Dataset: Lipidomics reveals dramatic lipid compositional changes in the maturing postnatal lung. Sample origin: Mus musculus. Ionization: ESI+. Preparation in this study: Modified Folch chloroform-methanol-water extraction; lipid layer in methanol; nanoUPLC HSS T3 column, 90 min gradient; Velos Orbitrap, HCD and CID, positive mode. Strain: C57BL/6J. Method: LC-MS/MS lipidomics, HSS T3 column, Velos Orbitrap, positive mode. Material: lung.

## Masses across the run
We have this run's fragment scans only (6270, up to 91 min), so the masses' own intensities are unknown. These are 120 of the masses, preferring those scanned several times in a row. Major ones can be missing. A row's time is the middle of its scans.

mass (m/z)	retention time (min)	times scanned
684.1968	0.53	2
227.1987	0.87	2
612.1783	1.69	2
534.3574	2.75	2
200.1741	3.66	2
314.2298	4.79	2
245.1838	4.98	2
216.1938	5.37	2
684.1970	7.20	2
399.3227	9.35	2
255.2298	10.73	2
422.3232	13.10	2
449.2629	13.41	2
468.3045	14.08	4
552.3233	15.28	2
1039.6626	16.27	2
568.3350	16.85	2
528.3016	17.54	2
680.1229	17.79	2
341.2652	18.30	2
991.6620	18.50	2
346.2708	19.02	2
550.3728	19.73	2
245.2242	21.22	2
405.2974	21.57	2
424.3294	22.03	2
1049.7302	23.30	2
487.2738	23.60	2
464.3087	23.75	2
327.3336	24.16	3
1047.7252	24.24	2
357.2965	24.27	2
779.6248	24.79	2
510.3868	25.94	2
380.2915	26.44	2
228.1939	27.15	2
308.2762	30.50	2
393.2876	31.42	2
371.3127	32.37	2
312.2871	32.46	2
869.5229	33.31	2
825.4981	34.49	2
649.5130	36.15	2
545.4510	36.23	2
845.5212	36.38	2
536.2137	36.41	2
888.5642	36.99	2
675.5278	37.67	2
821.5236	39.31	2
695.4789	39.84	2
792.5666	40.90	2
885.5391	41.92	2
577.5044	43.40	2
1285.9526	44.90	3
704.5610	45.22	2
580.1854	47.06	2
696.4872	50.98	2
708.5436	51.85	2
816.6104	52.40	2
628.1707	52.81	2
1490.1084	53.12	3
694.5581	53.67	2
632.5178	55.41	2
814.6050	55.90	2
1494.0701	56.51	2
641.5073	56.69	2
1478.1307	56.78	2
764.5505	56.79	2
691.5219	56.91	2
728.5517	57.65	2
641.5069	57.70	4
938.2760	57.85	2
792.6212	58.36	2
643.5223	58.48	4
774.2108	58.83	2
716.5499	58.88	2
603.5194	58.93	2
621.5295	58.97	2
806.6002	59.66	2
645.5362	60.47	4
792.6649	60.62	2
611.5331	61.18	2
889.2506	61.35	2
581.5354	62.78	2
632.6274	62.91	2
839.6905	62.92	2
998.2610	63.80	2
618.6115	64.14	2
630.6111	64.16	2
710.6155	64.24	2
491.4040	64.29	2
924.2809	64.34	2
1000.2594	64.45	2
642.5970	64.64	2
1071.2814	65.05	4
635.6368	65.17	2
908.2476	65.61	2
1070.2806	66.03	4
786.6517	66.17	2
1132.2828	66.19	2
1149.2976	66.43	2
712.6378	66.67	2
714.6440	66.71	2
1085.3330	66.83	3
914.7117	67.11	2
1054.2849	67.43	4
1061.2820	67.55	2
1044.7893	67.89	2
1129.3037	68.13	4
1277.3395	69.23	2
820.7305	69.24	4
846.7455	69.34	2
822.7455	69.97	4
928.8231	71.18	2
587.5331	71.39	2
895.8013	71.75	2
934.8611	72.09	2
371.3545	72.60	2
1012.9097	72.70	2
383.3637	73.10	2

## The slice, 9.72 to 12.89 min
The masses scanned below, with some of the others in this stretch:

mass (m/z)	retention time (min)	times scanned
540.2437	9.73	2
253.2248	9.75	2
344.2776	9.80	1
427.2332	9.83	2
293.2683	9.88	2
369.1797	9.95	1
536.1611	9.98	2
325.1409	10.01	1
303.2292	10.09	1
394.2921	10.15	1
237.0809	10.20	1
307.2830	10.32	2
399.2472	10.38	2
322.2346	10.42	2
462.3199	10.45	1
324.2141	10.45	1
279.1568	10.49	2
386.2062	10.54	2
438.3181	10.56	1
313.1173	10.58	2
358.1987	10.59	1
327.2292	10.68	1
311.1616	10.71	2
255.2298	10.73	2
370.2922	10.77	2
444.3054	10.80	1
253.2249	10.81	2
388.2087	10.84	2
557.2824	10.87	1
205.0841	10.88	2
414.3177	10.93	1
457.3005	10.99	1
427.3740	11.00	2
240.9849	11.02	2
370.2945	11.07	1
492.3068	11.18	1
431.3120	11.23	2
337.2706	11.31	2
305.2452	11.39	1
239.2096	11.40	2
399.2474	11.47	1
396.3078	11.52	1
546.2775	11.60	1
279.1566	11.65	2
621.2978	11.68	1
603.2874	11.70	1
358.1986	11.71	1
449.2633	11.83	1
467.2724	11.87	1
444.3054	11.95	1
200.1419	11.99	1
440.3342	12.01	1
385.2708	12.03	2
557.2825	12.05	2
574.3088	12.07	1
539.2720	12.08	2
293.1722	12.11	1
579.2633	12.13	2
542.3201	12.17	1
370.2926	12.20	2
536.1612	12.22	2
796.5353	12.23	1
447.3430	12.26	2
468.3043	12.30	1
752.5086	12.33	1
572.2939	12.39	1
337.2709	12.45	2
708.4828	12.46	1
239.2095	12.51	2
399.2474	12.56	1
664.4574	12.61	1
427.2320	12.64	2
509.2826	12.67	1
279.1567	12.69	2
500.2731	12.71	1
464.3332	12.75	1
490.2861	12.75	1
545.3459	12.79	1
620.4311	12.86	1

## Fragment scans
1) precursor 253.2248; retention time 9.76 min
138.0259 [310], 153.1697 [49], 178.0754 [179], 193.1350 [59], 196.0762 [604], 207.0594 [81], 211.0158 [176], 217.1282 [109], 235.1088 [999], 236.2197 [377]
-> The ion is C15H29N2O+. A better scan would help confirm this. Some main peaks are unassigned, so the spectrum may be mixed.

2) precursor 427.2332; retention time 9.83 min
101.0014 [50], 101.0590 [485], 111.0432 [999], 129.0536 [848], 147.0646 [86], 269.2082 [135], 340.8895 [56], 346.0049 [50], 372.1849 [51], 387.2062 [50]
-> Fragments with one fitting formula: 129.0536 C6H9O3+, 111.0432 C6H7O2+, 101.0590 C5H9O2+. Ranked ion formulas (unconfirmed): C20H35N4O4S+, score 0.15. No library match.

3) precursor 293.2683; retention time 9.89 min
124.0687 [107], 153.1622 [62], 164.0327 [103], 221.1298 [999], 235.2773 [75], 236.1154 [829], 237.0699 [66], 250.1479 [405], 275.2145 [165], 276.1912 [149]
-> The ion is C17H33N4+. A better scan would help confirm this. Some main peaks are unassigned, so the spectrum may be mixed.

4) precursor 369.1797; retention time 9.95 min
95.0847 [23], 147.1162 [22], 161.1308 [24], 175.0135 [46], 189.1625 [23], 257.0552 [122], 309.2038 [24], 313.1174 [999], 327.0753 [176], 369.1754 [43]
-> Neutral losses: C4H8 to 313.1174. Ranked ion formulas (unconfirmed): C19H30O5P+, score 0.44. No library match.

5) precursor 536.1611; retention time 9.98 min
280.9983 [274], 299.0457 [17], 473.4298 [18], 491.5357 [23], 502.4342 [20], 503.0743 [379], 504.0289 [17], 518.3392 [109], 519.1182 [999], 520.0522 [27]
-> Likely siloxane background ion. A better scan would help confirm this. Estimated probability 0.93.

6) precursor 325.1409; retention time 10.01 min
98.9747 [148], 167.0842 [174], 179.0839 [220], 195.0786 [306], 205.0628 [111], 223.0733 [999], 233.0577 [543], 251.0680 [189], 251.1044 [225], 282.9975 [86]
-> C20H21O4+; most likely C20H20O4 as [M+H]+. No structure assigned. Estimated probability 0.96.
Fragment ions: 167.0842 C13H11+ (C7H10O4 lost); 179.0839 C14H11+ (C6H10O4 lost); 195.0786 C14H11O+ (C6H10O3 lost); 205.0628 C15H9O+ (C5H12O3 lost); 223.0733 C15H11O2+ (C5H10O2 lost); 251.0680 C16H11O3+ (C4H10O lost); 251.1044 C17H15O2+ (C3H6O2 lost)
Structure candidates for C20H20O4 [M+H]+, most likely first: diethyl (E)-2,3-diphenylbut-2-enedioate, CCOC(=O)C(=C(C(=O)OCC)c1ccccc1)c1ccccc1, p=0.32; none of these, p=0.68

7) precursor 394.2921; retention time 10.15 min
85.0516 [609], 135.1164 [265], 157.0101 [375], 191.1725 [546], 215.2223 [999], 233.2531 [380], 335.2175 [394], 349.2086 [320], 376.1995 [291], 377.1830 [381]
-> Best ion formula, uncertain: C23H40NO4+.

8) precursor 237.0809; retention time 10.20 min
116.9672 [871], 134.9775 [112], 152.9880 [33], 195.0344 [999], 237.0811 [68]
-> Likely inorganic or metal-containing ion. Estimated probability 0.93.

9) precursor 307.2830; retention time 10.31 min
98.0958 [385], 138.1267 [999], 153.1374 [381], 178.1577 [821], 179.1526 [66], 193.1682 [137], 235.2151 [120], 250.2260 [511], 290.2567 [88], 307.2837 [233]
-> C18H35N4+; most likely C18H34N4 as [M+H]+. No structure assigned. Estimated probability 0.99.
Fragment ions: 98.0958 C6H12N+; 138.1267 C9H16N+ (C9H19N3 lost); 153.1374 C9H17N2+ (C9H18N2 lost); 178.1577 C12H20N+ (C6H15N3 lost); 179.1526 C11H19N2+ (C7H16N2 lost); 193.1682 C12H21N2+ (C6H14N2 lost); 235.2151 C15H27N2+ (C3H8N2 lost); 250.2260 C15H28N3+ (C3H7N lost); 290.2567 C18H32N3+ (NH3 lost); 307.2837 C18H35N4+ precursor
Structure candidates for C18H34N4 [M+H]+, most likely first: CC1(C)CC(=NN=C2CC(C)(C)NC(C)(C)C2)CC(C)(C)N1, p=0.22; CCC1CC(=NN=C2CC(C)(C)NC(C)(C)C2)CC(C)(C)N1, p=0.09; none of these, p=0.69

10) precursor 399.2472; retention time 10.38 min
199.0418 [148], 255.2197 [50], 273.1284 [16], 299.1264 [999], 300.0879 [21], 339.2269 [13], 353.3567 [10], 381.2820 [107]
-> The ion is C18H40O7P+. A better scan would help confirm this.

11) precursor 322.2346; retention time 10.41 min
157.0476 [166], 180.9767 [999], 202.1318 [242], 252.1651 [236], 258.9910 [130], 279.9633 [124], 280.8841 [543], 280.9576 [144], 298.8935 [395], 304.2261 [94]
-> Best ion formula, uncertain: C19H32NO3+. A better scan would help confirm this. Some main peaks are unassigned, so the spectrum may be mixed.

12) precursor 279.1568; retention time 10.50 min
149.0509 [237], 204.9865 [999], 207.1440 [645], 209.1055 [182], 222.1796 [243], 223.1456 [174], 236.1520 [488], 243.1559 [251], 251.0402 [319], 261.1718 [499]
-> The ion is C16H23O4+. A better scan would help confirm this. Some main peaks are unassigned, so the spectrum may be mixed.

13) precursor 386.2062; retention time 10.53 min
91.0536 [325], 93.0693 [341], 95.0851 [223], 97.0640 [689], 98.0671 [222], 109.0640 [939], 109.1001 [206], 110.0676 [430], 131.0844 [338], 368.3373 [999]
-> Fragments with one fitting formula: 131.0844 C10H11+, 109.1001 C8H13+, 109.0640 C7H9O+, 97.0640 C6H9O+, 95.0851 C7H11+, 93.0693 C7H9+, 91.0536 C7H7+. Possible markers: 91.0536 (benzyl or tropylium). Formula: undetermined. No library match.

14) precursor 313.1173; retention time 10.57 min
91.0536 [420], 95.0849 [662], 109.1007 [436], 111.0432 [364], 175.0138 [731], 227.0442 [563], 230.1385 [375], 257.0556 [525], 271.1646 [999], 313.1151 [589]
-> Neutral losses: C4H8 to 257.0556. Fragments with one fitting formula: 111.0432 C6H7O2+, 109.1007 C8H13+, 95.0849 C7H11+, 91.0536 C7H7+. Possible markers: 91.0536 (benzyl or tropylium). Formula: undetermined. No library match.

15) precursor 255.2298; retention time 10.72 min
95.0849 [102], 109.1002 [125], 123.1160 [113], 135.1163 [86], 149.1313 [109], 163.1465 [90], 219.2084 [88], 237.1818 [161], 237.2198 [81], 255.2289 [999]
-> The ion is C16H31O2+. Estimated probability 0.99.
Fragment ions: 95.0849 C7H11+ (C9H20O2 lost); 109.1002 C8H13+ (C8H18O2 lost); 123.1160 C9H15+ (C7H16O2 lost); 135.1163 C10H15+; 219.2084 C16H27+ (2 H2O lost); 237.2198 C16H29O+ (H2O lost); 255.2289 C16H31O2+ precursor

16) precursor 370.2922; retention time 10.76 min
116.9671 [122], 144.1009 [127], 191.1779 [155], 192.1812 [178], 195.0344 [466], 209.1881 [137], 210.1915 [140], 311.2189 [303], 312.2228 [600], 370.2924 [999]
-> Best ion formula, uncertain: C21H40NO4+.

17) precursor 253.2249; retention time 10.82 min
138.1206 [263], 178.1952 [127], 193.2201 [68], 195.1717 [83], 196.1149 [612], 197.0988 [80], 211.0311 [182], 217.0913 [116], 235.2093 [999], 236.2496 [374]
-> The ion is C15H29N2O+. A better scan would help confirm this. Some main peaks are unassigned, so the spectrum may be mixed.

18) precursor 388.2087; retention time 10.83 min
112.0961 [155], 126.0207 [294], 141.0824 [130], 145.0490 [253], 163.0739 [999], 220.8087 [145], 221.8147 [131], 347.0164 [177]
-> Best ion formula, uncertain: C22H30NO5+. Estimated probability 0.71.
Fragment ions: 145.0490 C6H9O4+; 163.0739 C10H11O2+

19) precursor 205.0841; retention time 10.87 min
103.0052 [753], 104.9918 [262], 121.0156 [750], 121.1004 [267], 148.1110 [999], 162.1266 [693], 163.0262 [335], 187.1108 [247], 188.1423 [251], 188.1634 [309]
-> Best ion formula, uncertain: C12H13O3+. The call may need more than this one scan.

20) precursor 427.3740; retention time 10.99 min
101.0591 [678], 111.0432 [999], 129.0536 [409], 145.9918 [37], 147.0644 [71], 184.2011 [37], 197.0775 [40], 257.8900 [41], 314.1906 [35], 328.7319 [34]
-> C26H51O4+; most likely C26H50O4 as [M+H]+. No structure assigned. Estimated probability 0.99. Likely class: Fatty Acyls.
Fragment ions: 101.0591 C5H9O2+; 111.0432 C6H7O2+; 129.0536 C6H9O3+; 147.0644 C6H11O4+
Structure candidates for C26H50O4 [M+H]+, most likely first: bis(8-methylnonyl) hexanedioate, CC(C)CCCCCCCOC(=O)CCCCC(=O)OCCCCCCCC(C)C, p=0.21; didecyl hexanedioate, CCCCCCCCCCOC(=O)CCCCC(=O)OCCCCCCCCCC, p=0.08; bis(5-methyl-2-propan-2-ylhexyl) hexanedioate, CC(C)CCC(COC(=O)CCCCC(=O)OCC(CCC(C)C)C(C)C)C(C)C, p=0.03; none of these, p=0.68

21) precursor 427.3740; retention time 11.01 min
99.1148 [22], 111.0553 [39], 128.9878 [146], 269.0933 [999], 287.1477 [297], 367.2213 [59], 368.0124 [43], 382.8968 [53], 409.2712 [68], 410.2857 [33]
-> The ion is C26H51O4+. A better scan would help confirm this. Some main peaks are unassigned, so the spectrum may be mixed.

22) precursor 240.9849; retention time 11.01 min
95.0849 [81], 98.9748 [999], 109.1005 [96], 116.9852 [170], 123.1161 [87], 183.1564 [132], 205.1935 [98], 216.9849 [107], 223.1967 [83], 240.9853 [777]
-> Formula: undetermined. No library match.

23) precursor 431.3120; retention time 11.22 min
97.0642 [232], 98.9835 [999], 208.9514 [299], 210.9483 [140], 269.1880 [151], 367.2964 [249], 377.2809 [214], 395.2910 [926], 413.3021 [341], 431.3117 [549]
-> The ion is C27H43O4+. Estimated probability 0.99. Likely class: Steroids and steroid derivatives.
Fragment ions: 97.0642 C6H9O+; 269.1880 C19H25O+ (C8H18O3 lost); 367.2964 C26H39O+ (CH2O2 + H2O lost); 377.2809 C27H37O+ (3 H2O lost); 395.2910 C27H39O2+ (2 H2O lost); 413.3021 C27H41O3+ (H2O lost); 431.3117 C27H43O4+ precursor

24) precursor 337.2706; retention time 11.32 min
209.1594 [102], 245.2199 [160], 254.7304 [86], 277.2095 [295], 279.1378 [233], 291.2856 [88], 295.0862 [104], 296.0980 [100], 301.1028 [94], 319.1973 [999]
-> Best ion formula, uncertain: C21H37O3+. Some main peaks are unassigned, so the spectrum may be mixed.

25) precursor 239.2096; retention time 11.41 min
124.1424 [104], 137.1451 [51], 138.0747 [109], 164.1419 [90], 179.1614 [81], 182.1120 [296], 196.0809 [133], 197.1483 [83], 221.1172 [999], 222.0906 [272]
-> The ion is C14H27N2O+. A better scan would help confirm this. Some main peaks are unassigned, so the spectrum may be mixed.

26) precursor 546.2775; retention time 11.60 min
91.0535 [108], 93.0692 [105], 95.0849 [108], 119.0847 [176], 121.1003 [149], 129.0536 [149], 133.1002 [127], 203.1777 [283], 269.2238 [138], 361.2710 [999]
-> The ion is C26H45NO9P+. Estimated probability 0.99. Likely class: Glycerophospholipids.
Fragment ions: 91.0535 C7H7+; 93.0692 C7H9+; 95.0849 C7H11+; 119.0847 C9H11+; 121.1003 C9H13+; 129.0536 C6H9O3+; 133.1002 C10H13+; 203.1777 C15H23+; 269.2238 C20H29+; 361.2710 C23H37O3+ (C3H8NO6P lost)

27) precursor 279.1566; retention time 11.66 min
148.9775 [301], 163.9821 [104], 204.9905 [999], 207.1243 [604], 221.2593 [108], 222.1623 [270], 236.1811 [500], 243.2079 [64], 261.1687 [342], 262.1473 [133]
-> Best ion formula, uncertain: C16H23O4+. A better scan would help confirm this. Some main peaks are unassigned, so the spectrum may be mixed.

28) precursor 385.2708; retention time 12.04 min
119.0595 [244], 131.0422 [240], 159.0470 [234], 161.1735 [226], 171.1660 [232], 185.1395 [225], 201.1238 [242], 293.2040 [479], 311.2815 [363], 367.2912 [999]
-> The ion is C25H37O3+. A better scan would help confirm this. Some main peaks are unassigned, so the spectrum may be mixed.

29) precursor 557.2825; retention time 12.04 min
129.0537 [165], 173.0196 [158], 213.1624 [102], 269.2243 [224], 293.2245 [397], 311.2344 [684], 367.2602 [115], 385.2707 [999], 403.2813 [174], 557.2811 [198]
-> Probably LPG 22:6, C28H45O9P, as [M+H]+. Estimated probability 0.84.
Fragment ions: 129.0537 C6H9O3+; 173.0196 C3H10O6P+; 213.1624 C16H21+; 269.2243 C20H29+; 293.2245 C22H29+; 311.2344 C22H31O+; 367.2602 C25H35O2+; 385.2707 C25H37O3+ (C3H9O6P lost); 403.2813 C25H39O4+ (C3H7O5P lost); 557.2811 C28H46O9P+ precursor

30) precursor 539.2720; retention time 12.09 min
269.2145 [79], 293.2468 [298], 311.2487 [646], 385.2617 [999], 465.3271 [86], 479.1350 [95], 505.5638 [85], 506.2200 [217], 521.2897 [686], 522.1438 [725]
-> Appears at about the same time as scan 29, and the two masses fit one molecule, C28H45O9P, as [M+H]+ there and [M+H-H2O]+ here. So this ion is probably C28H44O8P+.

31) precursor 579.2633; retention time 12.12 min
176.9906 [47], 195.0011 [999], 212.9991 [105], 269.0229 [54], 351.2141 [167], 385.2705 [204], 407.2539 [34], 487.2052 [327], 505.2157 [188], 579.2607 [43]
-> Comes out with scan 29, and the two masses fit one molecule, C28H45O9P, as [M+H]+ there and [M+Na]+ here. Probably LPG 22:6, C28H45O9P, as [M+Na]+. This ion alone may not settle the call. Estimated probability 0.78.
Fragment ions: 176.9906 C3H7NaO5P+; 195.0011 C3H9NaO6P+; 351.2141 C20H31O5+; 385.2705 C25H37O3+ (C3H8NaO6P lost); 487.2052 C23H36O9P+ (C5H9Na lost); 579.2607 C28H45NaO9P+ precursor

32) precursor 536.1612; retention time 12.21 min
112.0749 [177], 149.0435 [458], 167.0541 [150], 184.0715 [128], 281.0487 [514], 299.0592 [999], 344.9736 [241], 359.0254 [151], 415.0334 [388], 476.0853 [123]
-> Fragments with one fitting formula: 149.0435 C5H9O5+, 112.0749 C6H10NO+. Formula: undetermined. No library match.

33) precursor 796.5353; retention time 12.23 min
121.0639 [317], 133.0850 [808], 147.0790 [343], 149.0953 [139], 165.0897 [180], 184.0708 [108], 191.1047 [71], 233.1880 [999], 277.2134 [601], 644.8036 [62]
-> C40H78NO14+; most likely C40H74O14 as [M+NH4]+. No structure assigned. Estimated probability 0.88.
Fragment ions: 121.0639 C8H9O+; 133.0850 C6H13O3+; 147.0790 C10H11O+; 149.0953 C10H13O+; 165.0897 C10H13O2+; 191.1047 C12H15O2+; 233.1880 C16H25O+; 277.2134 C18H29O2+
Structure candidates for C40H74O14 [M+NH4]+, most likely first: Triton X-100.13, CC(C)(C)CC(C)(C)c1ccc(OCCOCCOCCOCCOCCOCCOCCOCCOCCOCCOCCOCCOCCO)cc1, p=0.46; CCCCCCCCc1ccc(OCCOCCOCCOCCOCCOCCOCCOCCOCCOCCOCCOCCOCCO)cc1, p=0.13; none of these, p=0.41

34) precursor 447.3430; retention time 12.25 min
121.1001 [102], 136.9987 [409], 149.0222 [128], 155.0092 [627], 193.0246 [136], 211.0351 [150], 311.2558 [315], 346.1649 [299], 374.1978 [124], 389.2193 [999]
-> Fragments with one fitting formula: 121.1001 C9H13+. Formula: undetermined. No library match.

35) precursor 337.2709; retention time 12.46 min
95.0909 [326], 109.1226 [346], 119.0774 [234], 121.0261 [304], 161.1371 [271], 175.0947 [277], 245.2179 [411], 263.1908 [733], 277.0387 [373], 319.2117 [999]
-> The ion is C21H37O3+. A better scan would help confirm this. Some main peaks are unassigned, so the spectrum may be mixed.

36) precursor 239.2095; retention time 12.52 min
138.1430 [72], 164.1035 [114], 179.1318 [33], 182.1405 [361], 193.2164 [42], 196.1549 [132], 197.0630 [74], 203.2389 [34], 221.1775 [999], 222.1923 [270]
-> The ion is C14H27N2O+. A better scan would help confirm this.

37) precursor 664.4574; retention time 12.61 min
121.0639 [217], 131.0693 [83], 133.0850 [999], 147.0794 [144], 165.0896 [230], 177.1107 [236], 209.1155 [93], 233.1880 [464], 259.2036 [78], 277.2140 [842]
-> C34H66NO11+; most likely C34H62O11 as [M+NH4]+. No structure assigned. Estimated probability 0.97. Likely class: Benzene and substituted derivatives.
Fragment ions: 121.0639 C8H9O+; 131.0693 C6H11O3+; 133.0850 C6H13O3+; 147.0794 C10H11O+; 165.0896 C10H13O2+; 177.1107 C8H17O4+; 209.1155 C12H17O3+; 233.1880 C16H25O+; 259.2036 C18H27O+; 277.2140 C18H29O2+
Structure candidates for C34H62O11 [M+NH4]+, most likely first: Oxtoxynol-10, CC(C)(C)CC(C)(C)c1ccc(OCCOCCOCCOCCOCCOCCOCCOCCOCCOCCO)cc1, p=0.47; CCCCCCCCc1ccc(OCCOCCOCCOCCOCCOCCOCCOCCOCCOCCO)cc1, p=0.09; CCCCCC(C)(C)c1ccc(OCCOCCOCCOCCOCCOCCOCCOCCOCCOCCO)cc1, p=0.03; none of these, p=0.41

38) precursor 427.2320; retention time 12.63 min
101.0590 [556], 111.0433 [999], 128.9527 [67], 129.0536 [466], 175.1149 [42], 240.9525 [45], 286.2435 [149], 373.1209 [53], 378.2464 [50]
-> Fragments with one fitting formula: 129.0536 C6H9O3+, 111.0433 C6H7O2+, 101.0590 C5H9O2+. Ranked ion formulas (unconfirmed): C22H36ClN2O4+, score 0.14. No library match.

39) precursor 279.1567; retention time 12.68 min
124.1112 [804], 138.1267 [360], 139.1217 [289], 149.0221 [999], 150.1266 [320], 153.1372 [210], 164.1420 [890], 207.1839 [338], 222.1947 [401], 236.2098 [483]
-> Best ion formula, uncertain: C16H23O4+.

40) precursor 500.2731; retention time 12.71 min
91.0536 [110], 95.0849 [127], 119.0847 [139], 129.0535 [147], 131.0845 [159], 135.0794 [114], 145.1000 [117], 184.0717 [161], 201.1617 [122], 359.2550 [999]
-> The ion is C25H43NO7P+. Estimated probability 1.00. Likely class: Glycerophospholipids.
Fragment ions: 91.0536 C7H7+; 95.0849 C7H11+; 119.0847 C9H11+; 129.0535 C6H9O3+; 131.0845 C10H11+; 135.0794 C9H11O+; 145.1000 C11H13+; 184.0717 C5H15NO4P+; 201.1617 C15H21+; 359.2550 C23H35O3+ (C2H8NO4P lost)

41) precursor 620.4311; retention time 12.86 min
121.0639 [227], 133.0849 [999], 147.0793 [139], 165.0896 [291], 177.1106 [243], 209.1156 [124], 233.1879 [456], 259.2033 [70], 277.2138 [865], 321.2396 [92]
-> C32H62NO10+; most likely C32H58O10 as [M+NH4]+. No structure assigned. Estimated probability 1.00. Likely class: Benzene and substituted derivatives.
Fragment ions: 121.0639 C8H9O+; 133.0849 C6H13O3+; 147.0793 C10H11O+; 165.0896 C10H13O2+; 177.1106 C8H17O4+; 209.1156 C12H17O3+; 233.1879 C16H25O+; 259.2033 C18H27O+; 277.2138 C18H29O2+; 321.2396 C20H33O3+
Structure candidates for C32H58O10 [M+NH4]+, most likely first: Igepal CA, CC(C)(C)CC(C)(C)c1ccc(OCCOCCOCCOCCOCCOCCOCCOCCOCCO)cc1, p=0.44; CCCCCCCCc1ccc(OCCOCCOCCOCCOCCOCCOCCOCCOCCO)cc1, p=0.14; none of these, p=0.42

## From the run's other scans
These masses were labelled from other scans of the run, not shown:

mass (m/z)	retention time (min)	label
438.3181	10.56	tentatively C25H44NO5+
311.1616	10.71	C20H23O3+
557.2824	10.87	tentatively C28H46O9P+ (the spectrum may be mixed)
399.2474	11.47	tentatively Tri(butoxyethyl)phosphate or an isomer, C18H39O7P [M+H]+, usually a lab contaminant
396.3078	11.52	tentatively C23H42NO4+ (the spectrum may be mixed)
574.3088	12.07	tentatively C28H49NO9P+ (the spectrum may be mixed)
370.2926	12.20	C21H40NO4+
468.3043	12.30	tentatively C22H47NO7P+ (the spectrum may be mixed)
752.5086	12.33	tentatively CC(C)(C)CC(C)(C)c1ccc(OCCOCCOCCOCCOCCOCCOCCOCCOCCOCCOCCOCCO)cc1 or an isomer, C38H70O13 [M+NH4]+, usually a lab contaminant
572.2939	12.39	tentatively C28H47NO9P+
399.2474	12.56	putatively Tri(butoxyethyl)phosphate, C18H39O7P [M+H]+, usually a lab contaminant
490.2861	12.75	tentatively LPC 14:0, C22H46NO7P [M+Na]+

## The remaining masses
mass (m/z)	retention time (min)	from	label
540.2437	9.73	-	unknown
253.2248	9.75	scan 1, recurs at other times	probably C15H29N2O+ (the spectrum may be mixed) (perhaps background, or a peak's tail)
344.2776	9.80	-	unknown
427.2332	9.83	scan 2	unknown
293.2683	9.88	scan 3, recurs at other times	probably C17H33N4+ (the spectrum may be mixed) (perhaps background, or a peak's tail)
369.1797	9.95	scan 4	unknown
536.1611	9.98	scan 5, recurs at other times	probably a siloxane background ion (perhaps background, or a peak's tail)
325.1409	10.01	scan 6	probably C20H20O4 [M+H]+
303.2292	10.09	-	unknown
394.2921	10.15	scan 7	tentatively C23H40NO4+
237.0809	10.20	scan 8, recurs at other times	probably an inorganic or metal-containing ion (perhaps background, or a peak's tail)
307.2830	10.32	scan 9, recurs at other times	probably C18H34N4 [M+H]+ (perhaps background, or a peak's tail)
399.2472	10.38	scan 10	probably C18H40O7P+
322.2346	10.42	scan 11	tentatively C19H32NO3+ (the spectrum may be mixed)
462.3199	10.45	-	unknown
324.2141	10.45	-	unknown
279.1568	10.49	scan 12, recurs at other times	probably C16H23O4+ (the spectrum may be mixed) (perhaps background, or a peak's tail)
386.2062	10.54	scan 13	unknown
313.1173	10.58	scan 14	unknown
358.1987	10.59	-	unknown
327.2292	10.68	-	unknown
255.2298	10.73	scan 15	C16H31O2+
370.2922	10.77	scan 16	tentatively C21H40NO4+
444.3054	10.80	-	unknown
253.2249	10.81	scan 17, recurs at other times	probably C15H29N2O+ (the spectrum may be mixed) (perhaps background, or a peak's tail)
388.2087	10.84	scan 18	tentatively C22H30NO5+
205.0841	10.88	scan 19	tentatively C12H13O3+
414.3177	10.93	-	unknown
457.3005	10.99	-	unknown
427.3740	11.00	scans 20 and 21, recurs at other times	probably C26H50O4 [M+H]+ (perhaps background, or a peak's tail)
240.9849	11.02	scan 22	unknown
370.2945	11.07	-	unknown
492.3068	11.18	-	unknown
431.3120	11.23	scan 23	C27H43O4+
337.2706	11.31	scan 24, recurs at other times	tentatively C21H37O3+ (the spectrum may be mixed) (perhaps background, or a peak's tail)
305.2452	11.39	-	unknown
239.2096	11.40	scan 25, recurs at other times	probably C14H27N2O+ (the spectrum may be mixed) (perhaps background, or a peak's tail)
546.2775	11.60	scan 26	C26H45NO9P+
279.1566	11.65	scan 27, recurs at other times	tentatively C16H23O4+ (the spectrum may be mixed) (perhaps background, or a peak's tail)
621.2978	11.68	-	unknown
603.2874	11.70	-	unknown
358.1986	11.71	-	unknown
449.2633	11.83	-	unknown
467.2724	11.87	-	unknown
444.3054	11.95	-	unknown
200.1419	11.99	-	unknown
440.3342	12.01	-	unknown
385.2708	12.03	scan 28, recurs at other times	probably C25H37O3+ (the spectrum may be mixed) (perhaps background, or a peak's tail)
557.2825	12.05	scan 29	likely LPG 22:6, C28H45O9P [M+H]+
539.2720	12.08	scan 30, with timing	probably [M+H-H2O]+ of the molecule that gives 557.2825 (likely LPG 22:6)
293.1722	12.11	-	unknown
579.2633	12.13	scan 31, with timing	probably [M+Na]+ of the molecule that gives 557.2825 (likely LPG 22:6)
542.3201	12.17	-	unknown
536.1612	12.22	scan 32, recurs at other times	unknown (perhaps background, or a peak's tail)
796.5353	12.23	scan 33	probably C40H74O14 [M+NH4]+
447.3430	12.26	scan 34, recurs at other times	unknown (perhaps background, or a peak's tail)
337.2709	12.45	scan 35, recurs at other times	probably C21H37O3+ (the spectrum may be mixed) (perhaps background, or a peak's tail)
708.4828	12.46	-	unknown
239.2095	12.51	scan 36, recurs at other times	probably C14H27N2O+ (perhaps background, or a peak's tail)
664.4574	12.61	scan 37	probably C34H62O11 [M+NH4]+
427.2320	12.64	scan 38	unknown
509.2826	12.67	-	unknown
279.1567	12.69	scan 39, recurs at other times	tentatively C16H23O4+ (perhaps background, or a peak's tail)
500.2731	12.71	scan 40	C25H43NO7P+
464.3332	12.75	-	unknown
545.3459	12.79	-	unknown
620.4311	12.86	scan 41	probably C32H58O10 [M+NH4]+

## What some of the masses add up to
- At 12.05 min, 3 masses probably come from one molecule, likely LPG 22:6 (C28H45O9P): 557.2825 [M+H]+, 579.2633 [M+Na]+ and 539.2720 [M+H-H2O]+.